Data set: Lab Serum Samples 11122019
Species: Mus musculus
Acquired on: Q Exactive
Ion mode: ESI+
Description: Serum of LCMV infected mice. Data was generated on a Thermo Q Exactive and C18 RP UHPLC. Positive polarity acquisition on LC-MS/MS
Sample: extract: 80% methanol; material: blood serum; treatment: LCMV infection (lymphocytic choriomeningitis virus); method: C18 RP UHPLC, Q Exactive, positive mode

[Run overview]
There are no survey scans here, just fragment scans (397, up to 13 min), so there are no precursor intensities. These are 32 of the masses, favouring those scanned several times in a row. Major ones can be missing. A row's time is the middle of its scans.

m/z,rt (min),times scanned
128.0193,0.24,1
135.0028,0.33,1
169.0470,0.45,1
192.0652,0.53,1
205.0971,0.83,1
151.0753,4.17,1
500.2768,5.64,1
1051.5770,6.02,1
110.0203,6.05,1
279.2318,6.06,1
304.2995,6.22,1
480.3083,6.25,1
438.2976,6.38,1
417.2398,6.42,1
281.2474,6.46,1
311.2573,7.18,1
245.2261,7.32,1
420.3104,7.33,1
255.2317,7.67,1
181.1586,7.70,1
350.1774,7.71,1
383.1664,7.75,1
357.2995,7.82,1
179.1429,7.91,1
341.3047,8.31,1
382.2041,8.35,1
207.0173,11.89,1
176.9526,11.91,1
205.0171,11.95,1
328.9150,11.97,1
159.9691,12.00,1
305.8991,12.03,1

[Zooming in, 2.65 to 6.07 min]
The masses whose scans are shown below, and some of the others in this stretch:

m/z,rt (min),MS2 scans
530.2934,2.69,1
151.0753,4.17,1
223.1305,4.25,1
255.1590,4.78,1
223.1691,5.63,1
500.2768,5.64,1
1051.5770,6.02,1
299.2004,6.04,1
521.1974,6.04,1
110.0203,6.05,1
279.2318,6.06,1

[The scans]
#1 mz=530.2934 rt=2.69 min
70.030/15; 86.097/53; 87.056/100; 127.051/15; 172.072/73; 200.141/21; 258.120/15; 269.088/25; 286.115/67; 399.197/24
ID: Ion C22H40N7O8+, likely [M+H]+ of C22H39N7O8; structure open. Class: Polypeptides.
Fragment ions: 286.115 C10H16N5O5+; 269.088 C10H13N4O5+; 258.120 C9H16N5O4+; 200.141 C9H18N3O2+; 172.072 C6H10N3O3+; 127.051 C5H7N2O2+; 87.056 C3H7N2O+; 86.097 C5H12N+; 70.030 C3H4NO+

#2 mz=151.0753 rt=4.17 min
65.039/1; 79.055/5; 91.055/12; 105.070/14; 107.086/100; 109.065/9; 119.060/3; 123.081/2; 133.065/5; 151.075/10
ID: Ion C9H11O2+, likely [M+H]+ of C9H10O2; structure open. Class: Benzene and substituted derivatives.
Fragment ions: 151.075 precursor; 133.065 C9H9O+ (H2O lost); 109.065 C7H9O+ (C2H2O lost); 107.086 C8H11+ (CO2 lost); 105.070 C8H9+ (CH2O2 lost); 91.055 C7H7+ (C2H4O2 lost); 79.055 C6H7+ (C3H4O2 lost)
Ranked candidates for C9H10O2 [M+H]+: 3,4-Dimethylbenzoic acid, Cc1ccc(C(=O)O)cc1C 23%; Hydrocinnamic acid, O=C(O)CCc1ccccc1 9%; 3,5-dimethylbenzoic acid, Cc1cc(C)cc(C(=O)O)c1 8%; 2,3-dimethylbenzoic acid, Cc1cccc(C(=O)O)c1C 7%; 2,4-dimethylbenzoic acid, Cc1ccc(C(=O)O)c(C)c1 5%; something else 48%

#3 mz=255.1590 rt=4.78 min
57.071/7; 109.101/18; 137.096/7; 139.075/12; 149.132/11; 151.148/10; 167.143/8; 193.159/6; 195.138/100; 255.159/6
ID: Ion C14H23O4+, likely [M+H]+ of C14H22O4; structure open.
Fragment ions: 255.159 precursor; 195.138 C12H19O2+ (C2H4O2 lost); 193.159 C13H21O+ (CH2O3 lost); 167.143 C11H19O+ (C3H4O3 lost); 151.148 C11H19+ (C3H4O4 lost); 149.132 C11H17+ (C3H6O4 lost); 139.075 C8H11O2+ (C6H12O2 lost); 137.096 C9H13O+ (C5H10O3 lost); 109.101 C8H13+ (C6H10O4 lost); 57.071 C4H9+ (C10H14O4 lost)

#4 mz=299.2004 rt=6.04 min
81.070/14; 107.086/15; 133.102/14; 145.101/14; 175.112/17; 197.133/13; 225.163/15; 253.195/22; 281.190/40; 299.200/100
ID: The ion is C20H27O2+.
Fragment ions: 299.200 precursor; 281.190 C20H25O+ (H2O lost); 253.195 C19H25+ (CH2O2 lost); 225.163 C17H21+ (C3H6O2 lost); 197.133 C15H17+ (C5H10O2 lost); 175.112 C12H15O+ (C8H12O lost); 145.101 C11H13+ (C9H14O2 lost); 133.102 C10H13+ (C10H14O2 lost); 107.086 C8H11+ (C12H16O2 lost); 81.070 C6H9+

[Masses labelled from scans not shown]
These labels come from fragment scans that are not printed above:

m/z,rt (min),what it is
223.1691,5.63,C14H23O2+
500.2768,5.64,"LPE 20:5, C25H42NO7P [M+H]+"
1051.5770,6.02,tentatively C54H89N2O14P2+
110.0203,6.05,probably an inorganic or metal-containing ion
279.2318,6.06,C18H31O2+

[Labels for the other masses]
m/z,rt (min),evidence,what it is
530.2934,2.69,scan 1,probably C22H39N7O8 [M+H]+
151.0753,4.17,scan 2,probably C9H10O2 [M+H]+
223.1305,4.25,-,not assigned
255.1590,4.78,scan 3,probably C14H22O4 [M+H]+
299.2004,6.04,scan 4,C20H27O2+
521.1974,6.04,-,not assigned